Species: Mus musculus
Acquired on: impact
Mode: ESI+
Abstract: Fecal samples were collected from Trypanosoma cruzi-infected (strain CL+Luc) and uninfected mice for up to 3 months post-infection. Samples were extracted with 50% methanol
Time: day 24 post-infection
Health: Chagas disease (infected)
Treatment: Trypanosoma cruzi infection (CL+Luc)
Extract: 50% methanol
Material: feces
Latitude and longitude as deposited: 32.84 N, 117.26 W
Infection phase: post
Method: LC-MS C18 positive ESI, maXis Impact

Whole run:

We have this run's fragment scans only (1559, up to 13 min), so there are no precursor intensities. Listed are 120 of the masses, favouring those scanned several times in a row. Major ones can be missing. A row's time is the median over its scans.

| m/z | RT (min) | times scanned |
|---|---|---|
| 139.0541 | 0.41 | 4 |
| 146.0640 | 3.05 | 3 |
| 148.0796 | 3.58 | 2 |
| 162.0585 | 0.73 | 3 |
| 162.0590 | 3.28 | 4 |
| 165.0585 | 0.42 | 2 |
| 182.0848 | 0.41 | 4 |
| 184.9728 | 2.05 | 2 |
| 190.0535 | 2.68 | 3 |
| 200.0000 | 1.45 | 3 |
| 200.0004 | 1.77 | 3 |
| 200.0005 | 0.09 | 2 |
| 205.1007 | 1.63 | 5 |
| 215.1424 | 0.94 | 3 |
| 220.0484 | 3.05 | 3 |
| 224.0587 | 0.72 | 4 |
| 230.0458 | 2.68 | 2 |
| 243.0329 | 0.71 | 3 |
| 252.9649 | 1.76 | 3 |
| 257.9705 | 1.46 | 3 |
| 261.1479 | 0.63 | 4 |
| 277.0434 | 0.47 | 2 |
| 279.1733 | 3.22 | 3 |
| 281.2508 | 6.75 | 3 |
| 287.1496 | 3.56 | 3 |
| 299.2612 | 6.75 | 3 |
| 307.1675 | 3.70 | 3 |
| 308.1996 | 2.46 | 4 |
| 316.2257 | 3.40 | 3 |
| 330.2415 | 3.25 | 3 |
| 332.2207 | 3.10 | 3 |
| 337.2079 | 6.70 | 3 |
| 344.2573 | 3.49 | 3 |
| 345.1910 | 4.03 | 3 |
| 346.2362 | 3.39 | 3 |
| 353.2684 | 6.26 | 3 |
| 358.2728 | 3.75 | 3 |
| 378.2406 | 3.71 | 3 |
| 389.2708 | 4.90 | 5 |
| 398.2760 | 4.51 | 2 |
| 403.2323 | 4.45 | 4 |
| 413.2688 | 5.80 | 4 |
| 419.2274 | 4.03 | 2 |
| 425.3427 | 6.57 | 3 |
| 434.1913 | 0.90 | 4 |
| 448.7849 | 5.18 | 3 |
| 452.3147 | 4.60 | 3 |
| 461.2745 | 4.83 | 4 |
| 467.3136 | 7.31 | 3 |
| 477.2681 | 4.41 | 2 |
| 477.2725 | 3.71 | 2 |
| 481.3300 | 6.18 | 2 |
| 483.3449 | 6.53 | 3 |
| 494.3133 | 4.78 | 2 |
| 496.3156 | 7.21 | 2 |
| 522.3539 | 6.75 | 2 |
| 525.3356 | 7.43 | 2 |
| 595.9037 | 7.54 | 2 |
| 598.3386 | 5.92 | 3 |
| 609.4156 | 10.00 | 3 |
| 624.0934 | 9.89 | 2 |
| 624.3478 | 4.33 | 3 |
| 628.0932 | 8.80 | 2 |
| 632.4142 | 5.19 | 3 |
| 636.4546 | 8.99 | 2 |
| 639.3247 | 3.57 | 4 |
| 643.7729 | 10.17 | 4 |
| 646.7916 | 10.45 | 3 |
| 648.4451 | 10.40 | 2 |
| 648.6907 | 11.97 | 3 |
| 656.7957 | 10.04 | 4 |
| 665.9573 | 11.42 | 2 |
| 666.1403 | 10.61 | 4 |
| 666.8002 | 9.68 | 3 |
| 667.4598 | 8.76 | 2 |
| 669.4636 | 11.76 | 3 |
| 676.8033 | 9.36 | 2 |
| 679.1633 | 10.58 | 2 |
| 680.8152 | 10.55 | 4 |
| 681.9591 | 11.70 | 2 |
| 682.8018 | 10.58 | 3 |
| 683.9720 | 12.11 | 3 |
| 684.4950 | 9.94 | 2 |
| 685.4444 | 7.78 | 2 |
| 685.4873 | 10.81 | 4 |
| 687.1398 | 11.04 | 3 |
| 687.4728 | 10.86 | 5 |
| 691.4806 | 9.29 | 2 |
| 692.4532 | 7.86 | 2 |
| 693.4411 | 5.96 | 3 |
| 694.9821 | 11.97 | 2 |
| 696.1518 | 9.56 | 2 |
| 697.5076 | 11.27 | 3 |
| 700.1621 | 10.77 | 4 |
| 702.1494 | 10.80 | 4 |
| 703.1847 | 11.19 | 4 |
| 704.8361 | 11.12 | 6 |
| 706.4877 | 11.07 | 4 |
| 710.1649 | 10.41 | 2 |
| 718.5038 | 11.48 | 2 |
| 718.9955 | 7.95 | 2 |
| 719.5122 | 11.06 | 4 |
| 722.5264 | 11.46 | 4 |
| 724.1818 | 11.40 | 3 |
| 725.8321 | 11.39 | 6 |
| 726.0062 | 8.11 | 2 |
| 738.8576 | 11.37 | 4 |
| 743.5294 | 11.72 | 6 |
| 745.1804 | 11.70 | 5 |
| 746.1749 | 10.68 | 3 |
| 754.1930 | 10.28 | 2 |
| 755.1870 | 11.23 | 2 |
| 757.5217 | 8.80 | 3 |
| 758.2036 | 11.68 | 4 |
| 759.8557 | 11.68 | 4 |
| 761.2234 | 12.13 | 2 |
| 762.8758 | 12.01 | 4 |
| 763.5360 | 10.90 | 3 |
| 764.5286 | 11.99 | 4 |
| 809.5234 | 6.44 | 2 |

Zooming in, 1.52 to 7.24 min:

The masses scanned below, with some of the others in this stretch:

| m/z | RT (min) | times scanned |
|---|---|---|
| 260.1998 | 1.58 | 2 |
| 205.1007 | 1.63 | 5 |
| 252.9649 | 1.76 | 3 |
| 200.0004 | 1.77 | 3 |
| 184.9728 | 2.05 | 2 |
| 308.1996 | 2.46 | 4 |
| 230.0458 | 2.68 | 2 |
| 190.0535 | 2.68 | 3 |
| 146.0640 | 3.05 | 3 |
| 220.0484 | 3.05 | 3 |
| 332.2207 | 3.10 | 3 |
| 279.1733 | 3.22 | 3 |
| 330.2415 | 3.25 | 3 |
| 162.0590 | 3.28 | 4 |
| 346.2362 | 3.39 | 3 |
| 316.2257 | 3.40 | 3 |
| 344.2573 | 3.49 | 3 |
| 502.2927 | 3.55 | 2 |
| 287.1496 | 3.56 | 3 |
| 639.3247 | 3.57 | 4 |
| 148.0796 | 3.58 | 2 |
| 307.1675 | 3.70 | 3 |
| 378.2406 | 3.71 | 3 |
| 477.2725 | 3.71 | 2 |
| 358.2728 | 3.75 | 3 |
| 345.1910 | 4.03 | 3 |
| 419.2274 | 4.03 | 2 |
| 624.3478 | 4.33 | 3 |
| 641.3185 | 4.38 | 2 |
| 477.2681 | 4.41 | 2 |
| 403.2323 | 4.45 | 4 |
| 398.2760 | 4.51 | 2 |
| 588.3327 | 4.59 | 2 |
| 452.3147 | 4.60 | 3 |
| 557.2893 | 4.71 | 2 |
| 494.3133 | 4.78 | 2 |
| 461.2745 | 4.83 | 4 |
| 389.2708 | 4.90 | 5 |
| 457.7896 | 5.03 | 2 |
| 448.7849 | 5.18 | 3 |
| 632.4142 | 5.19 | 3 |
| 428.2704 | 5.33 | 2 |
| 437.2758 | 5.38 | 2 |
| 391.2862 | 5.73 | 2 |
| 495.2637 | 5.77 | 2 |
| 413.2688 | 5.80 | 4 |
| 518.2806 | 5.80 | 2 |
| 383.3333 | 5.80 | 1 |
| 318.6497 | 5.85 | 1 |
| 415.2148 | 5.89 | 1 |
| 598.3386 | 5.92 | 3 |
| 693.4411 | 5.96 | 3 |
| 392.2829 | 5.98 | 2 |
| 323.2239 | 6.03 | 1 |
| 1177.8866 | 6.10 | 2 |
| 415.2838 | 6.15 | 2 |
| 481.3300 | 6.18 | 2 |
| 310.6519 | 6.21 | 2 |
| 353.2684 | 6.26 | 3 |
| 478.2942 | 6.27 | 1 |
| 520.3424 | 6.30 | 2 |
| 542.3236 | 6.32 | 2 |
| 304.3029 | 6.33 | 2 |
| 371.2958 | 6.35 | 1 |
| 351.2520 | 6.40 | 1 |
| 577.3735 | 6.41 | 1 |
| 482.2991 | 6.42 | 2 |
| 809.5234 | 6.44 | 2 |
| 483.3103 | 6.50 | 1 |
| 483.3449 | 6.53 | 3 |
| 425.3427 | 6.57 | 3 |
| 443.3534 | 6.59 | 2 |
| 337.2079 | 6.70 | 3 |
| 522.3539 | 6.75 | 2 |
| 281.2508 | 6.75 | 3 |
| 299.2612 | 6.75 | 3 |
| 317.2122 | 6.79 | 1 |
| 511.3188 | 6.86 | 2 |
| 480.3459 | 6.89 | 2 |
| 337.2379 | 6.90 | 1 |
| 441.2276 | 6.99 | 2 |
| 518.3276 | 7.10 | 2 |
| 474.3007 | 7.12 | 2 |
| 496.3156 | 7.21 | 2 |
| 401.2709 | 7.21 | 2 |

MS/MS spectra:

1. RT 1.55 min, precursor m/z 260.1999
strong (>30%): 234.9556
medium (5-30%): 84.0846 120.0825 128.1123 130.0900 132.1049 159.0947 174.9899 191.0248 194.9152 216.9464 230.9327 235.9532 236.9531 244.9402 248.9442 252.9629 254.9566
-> No confident match or formula.

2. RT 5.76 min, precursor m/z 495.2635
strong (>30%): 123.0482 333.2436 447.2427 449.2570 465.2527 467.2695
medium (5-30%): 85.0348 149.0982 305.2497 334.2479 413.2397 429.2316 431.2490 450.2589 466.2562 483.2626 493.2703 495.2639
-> Neutral losses: CO to 467.2695, CH2O to 465.2527, CH2O2 to 449.2570, CH2O2 + H2O to 431.2490.

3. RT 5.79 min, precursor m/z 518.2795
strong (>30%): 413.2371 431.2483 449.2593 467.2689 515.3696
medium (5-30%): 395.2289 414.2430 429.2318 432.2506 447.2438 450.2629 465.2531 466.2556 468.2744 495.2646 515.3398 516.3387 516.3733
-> Candidate ion formulas, none certain: C28H40NO8+, score 0.13.

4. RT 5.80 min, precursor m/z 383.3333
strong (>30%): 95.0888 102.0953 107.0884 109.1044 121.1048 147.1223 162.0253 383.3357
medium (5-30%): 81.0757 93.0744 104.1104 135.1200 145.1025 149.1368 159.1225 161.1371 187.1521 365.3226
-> Best ion formula, uncertain: C27H43O+. Much of the strong signal is not assigned to this ion.

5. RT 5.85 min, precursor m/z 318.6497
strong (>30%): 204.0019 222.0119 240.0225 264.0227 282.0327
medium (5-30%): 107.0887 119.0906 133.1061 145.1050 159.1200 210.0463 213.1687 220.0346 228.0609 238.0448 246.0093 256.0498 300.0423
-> Unassigned.

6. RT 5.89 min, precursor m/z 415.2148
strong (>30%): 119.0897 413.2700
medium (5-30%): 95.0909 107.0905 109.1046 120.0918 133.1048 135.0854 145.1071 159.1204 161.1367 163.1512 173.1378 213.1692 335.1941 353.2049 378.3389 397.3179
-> Best ion formula, uncertain: C24H31O6+. Much of the strong signal is not assigned to this ion.

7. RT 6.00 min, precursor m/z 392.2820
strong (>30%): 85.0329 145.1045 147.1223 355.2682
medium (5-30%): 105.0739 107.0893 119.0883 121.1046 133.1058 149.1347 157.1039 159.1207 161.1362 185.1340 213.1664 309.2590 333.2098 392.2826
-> Best ion formula, uncertain: C23H38NO4+. This scan alone may not settle the call. Much of the strong signal is not assigned to this ion.

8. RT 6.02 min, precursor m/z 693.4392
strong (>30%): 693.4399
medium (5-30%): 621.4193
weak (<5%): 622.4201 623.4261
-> Best ion formula, uncertain: C33H66NaO13+. This ion alone may not settle the call. (p = 0.57).
Peak assignments: 621.4193 C30H62NaO11+ (C3H4O2 lost); 693.4399 C33H66NaO13+ (precursor)

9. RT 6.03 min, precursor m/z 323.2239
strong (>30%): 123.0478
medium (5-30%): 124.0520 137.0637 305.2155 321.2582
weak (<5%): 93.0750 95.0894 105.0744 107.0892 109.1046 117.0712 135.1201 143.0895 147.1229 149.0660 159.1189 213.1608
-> The ion is C19H31O4+. This scan alone may not settle the call. Much of the strong signal is not assigned to this ion.

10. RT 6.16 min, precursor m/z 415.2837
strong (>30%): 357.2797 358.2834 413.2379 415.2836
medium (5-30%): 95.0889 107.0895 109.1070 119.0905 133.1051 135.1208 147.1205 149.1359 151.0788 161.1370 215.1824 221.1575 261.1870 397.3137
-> The ion is C24H40NaO4+. This scan alone may not settle the call. Much of the strong signal is not assigned to this ion.

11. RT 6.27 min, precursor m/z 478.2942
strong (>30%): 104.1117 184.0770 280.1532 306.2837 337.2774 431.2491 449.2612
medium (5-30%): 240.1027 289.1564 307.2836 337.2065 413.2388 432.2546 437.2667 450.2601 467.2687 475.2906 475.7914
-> The ion is C23H45NO7P+. This scan alone may not settle the call.

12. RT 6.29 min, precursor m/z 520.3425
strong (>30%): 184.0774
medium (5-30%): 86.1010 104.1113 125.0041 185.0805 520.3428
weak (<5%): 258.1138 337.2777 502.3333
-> LPC 18:2, C26H50NO7P, [M+H]+ (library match). Compound class: lysophosphatidylcholine.
Peak assignments: 184.0774 C12H10NO+; 502.3333 C26H49NO6P+ (H2O lost); 520.3428 C26H51NO7P+ (precursor)

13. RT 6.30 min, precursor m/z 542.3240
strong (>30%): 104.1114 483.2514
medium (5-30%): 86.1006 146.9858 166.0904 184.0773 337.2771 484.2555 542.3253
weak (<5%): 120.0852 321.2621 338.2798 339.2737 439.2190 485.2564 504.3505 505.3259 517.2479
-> Elutes with scan 12, and the two masses fit one molecule, C26H50NO7P, as [M+H]+ there and [M+Na]+ here. The ion is then C26H50NNaO7P+.
Peak assignments: 146.9858 C4H4O4P+; 184.0773 C12H10NO+; 337.2771 C21H37O3+; 483.2514 C23H41NaO7P+ (C3H9N lost); 542.3253 C26H50NNaO7P+ (precursor)

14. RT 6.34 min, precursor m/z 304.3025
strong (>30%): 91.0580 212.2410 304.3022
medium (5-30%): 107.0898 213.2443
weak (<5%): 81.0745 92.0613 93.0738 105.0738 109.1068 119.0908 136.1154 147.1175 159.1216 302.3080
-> Best ion formula, uncertain: C21H38N+. This scan alone may not settle the call. Much of the strong signal is not assigned to this ion.

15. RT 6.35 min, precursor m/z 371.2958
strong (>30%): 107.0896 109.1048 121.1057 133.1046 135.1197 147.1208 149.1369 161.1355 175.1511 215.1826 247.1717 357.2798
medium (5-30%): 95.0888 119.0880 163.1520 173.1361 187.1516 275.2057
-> C25H39O2+; most likely C25H42O4 as [M+H-2H2O]+. No structure assigned. Much of the strong signal is not assigned to this ion.

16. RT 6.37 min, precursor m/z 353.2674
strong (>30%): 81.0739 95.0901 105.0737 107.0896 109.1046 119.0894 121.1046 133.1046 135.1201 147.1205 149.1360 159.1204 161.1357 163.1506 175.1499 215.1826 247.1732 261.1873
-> Best ion formula, uncertain: C21H37O4+. Much of the strong signal is not assigned to this ion.

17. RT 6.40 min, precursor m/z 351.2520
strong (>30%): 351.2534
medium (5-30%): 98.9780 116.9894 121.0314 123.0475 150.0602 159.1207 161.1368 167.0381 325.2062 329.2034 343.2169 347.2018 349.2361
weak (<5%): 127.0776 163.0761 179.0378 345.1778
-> Best ion formula, uncertain: C19H36NaO4+. This ion alone may not settle the call.

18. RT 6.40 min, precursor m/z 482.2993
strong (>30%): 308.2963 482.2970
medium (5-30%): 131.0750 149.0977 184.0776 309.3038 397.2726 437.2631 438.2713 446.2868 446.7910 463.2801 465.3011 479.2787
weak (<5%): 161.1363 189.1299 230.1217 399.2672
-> No annotation.

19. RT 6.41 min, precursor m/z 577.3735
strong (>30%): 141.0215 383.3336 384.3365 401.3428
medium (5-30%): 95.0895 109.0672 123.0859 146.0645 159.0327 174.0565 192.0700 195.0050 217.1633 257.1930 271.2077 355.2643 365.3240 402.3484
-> C33H53O8+; most likely C33H52O8 as [M+H]+. No structure assigned. (p = 0.85). Likely class: Steroids and steroid derivatives.
Peak assignments: 257.1930 C18H25O+; 271.2077 C19H27O+; 355.2643 C24H35O2+; 365.3240 C27H41+; 383.3336 C27H43O+; 401.3428 C27H45O2+

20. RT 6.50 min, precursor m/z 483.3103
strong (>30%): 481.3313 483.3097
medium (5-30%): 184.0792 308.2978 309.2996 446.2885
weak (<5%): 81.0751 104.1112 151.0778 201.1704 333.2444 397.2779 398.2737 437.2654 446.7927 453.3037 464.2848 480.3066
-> Best ion formula, uncertain: C28H44NaO5+. This ion alone may not settle the call.

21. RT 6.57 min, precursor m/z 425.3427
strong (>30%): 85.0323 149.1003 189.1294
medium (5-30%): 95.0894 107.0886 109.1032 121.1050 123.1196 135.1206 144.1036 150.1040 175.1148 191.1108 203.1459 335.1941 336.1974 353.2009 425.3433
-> Best ion formula, uncertain: C29H45O2+. Much of the strong signal is not assigned to this ion.

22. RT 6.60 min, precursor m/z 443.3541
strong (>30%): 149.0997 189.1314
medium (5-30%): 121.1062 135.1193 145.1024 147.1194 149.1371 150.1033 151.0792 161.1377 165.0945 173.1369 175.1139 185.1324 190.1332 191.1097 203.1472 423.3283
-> Best ion formula, uncertain: C29H47O3+. This ion alone may not settle the call. Much of the strong signal is not assigned to this ion.

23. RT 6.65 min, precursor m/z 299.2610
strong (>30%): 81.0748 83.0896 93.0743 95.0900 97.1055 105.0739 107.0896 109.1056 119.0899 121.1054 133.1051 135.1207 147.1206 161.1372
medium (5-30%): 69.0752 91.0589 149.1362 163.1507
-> Best ion formula, uncertain: C18H35O3+. This scan alone may not settle the call. Much of the strong signal is not assigned to this ion.

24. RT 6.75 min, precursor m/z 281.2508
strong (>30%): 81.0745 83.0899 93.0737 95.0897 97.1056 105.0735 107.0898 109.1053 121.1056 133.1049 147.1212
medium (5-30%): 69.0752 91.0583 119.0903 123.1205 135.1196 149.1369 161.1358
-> The ion is C18H33O2+. Much of the strong signal is not assigned to this ion.

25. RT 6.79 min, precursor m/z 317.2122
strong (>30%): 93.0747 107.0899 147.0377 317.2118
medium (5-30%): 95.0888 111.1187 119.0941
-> The ion is C20H29O3+. This scan alone may not settle the call. Much of the strong signal is not assigned to this ion.

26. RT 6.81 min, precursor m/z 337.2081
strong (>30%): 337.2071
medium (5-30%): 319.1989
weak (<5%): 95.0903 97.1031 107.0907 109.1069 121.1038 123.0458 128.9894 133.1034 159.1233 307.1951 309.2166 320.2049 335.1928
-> Neutral losses: H2O to 319.1989. Candidate ion formulas, none certain: C15H34N2O2PS+, score 0.42.

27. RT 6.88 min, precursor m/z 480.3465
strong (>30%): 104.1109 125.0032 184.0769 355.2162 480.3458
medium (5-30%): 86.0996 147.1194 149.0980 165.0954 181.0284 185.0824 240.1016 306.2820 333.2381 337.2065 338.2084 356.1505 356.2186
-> The ion is C24H51NO6P+. This scan alone may not settle the call.

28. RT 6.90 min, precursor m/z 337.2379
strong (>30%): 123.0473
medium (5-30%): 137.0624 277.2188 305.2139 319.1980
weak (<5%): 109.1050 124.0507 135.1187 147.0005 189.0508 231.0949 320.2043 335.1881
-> Best ion formula, uncertain: C20H33O4+. Much of the strong signal is not assigned to this ion.

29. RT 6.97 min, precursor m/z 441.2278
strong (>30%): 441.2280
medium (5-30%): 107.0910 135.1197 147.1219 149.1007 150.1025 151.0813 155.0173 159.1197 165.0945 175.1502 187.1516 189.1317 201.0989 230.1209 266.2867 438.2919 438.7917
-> The ion is C24H34NaO6+. This scan alone may not settle the call.

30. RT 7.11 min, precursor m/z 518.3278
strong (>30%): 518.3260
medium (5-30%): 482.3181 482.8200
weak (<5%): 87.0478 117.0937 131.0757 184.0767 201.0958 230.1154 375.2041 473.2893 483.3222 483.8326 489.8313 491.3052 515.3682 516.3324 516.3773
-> Best ion formula, uncertain: C26H49NO7P+. This scan alone may not settle the call.

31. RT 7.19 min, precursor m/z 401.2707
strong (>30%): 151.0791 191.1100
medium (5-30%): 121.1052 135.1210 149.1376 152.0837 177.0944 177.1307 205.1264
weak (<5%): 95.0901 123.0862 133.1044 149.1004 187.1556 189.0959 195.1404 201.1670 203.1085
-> Best ion formula, uncertain: C25H37O4+. This scan alone may not settle the call. Much of the strong signal is not assigned to this ion.

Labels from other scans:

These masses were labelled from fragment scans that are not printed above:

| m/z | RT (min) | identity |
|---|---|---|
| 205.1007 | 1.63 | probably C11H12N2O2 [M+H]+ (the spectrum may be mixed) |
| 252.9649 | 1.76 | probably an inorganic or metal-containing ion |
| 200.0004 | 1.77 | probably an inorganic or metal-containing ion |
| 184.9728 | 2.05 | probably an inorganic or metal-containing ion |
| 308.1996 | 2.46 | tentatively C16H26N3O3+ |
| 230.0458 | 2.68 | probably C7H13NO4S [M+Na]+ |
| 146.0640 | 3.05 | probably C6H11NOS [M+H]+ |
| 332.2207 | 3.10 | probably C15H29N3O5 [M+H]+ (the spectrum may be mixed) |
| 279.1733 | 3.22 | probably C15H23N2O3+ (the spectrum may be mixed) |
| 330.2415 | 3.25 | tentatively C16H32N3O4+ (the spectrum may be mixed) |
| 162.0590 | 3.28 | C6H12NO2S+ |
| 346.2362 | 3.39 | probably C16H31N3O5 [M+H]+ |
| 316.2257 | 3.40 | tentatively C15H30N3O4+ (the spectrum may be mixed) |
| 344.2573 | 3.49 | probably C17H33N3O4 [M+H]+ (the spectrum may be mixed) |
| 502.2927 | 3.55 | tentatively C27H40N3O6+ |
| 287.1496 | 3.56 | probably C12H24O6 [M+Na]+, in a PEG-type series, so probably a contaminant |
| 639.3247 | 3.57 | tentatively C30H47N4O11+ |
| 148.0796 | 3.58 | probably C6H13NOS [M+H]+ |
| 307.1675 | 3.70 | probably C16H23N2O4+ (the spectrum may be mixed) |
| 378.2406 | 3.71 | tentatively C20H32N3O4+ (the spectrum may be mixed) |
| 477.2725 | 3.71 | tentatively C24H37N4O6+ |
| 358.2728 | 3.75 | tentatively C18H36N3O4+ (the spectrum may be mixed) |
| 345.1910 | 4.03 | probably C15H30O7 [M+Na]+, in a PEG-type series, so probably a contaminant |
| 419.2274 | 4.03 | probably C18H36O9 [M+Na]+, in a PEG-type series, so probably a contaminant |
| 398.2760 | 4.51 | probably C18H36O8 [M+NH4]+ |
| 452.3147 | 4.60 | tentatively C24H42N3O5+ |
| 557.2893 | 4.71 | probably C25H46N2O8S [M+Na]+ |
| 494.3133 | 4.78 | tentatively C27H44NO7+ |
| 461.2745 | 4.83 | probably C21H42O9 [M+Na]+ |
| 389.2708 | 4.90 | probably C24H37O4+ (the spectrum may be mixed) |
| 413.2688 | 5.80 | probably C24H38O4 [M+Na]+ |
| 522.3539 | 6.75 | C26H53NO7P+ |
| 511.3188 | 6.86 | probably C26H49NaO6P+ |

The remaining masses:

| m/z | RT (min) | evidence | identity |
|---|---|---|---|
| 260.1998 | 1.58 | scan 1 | unknown |
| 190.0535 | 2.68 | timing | probably [M+H-H2O]+ of the molecule that gives 230.0458 (C7H13NO4S) |
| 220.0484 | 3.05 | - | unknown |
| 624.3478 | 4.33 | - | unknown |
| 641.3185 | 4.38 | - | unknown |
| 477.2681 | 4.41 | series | likely a PEG-type polymer or detergent, in a series 44.026 Da apart in neutral mass |
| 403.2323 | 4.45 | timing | probably [M+Na]+ of the molecule that gives 398.2760 (C18H36O8) |
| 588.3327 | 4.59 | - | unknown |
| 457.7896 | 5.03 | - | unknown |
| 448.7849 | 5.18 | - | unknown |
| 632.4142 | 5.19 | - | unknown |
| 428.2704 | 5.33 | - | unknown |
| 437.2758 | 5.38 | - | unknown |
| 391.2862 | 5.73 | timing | probably [M+H]+ of the molecule that gives 413.2688 (C24H38O4) |
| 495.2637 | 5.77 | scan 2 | unknown |
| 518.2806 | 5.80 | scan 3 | unknown |
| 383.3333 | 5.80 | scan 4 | tentatively C27H43O+ (the spectrum may be mixed) |
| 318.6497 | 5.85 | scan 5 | unknown |
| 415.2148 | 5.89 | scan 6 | tentatively C24H31O6+ (the spectrum may be mixed) |
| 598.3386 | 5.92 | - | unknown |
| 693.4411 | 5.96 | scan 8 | tentatively C33H66NaO13+ |
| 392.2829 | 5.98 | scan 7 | tentatively C23H38NO4+ (the spectrum may be mixed) |
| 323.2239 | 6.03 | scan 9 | probably C19H31O4+ (the spectrum may be mixed) |
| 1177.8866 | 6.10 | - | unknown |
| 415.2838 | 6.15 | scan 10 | probably C24H40NaO4+ (the spectrum may be mixed) |
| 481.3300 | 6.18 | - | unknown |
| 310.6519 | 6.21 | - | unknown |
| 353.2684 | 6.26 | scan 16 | tentatively C21H37O4+ (the spectrum may be mixed) |
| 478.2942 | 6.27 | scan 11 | probably C23H45NO7P+ |
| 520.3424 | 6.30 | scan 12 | putatively LPC 18:2, C26H50NO7P [M+H]+ |
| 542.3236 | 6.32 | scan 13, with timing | probably [M+Na]+ of the molecule that gives 520.3424 (putatively LPC 18:2) |
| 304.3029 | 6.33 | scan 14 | tentatively C21H38N+ (the spectrum may be mixed) |
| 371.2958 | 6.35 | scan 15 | probably C25H42O4 [M+H-2H2O]+ (the spectrum may be mixed) |
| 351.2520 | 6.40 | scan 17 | tentatively C19H36NaO4+ |
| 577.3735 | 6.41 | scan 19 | probably C33H52O8 [M+H]+ |
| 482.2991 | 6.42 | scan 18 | unknown |
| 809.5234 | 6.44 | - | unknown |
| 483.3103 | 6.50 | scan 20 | tentatively C28H44NaO5+ |
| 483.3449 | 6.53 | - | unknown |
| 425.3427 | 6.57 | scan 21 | tentatively C29H45O2+ (the spectrum may be mixed) |
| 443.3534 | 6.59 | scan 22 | tentatively C29H47O3+ (the spectrum may be mixed) |
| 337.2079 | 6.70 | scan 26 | unknown |
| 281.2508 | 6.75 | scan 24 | probably C18H33O2+ (the spectrum may be mixed) |
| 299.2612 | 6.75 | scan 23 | tentatively C18H35O3+ (the spectrum may be mixed) |
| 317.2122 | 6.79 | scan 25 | probably C20H29O3+ (the spectrum may be mixed) |
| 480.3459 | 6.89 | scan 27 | probably C24H51NO6P+ |
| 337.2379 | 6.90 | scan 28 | tentatively C20H33O4+ (the spectrum may be mixed) |
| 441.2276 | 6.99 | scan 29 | probably C24H34NaO6+ |
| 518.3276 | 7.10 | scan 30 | tentatively C26H49NO7P+, in a PEG-type series, so probably a contaminant |
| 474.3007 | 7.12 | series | likely a PEG-type polymer or detergent, in a series 44.026 Da apart in neutral mass |
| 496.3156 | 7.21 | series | likely a PEG-type polymer or detergent, in a series 44.026 Da apart in neutral mass |
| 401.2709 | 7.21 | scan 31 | tentatively C25H37O4+ (the spectrum may be mixed) |

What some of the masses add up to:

- At 2.68 min, 2 masses probably come from one molecule, C7H13NO4S: 230.0458 [M+Na]+ and 190.0535 [M+H-H2O]+.
- At 4.51 min, 2 masses probably come from one molecule, C18H36O8: 398.2760 [M+NH4]+ and 403.2323 [M+Na]+.
- At 5.80 min, 2 masses probably come from one molecule, C24H38O4: 413.2688 [M+Na]+ and 391.2862 [M+H]+.
- At 6.30 min, 2 masses probably come from one molecule, putatively LPC 18:2 (C26H50NO7P): 520.3424 [M+H]+ and 542.3236 [M+Na]+.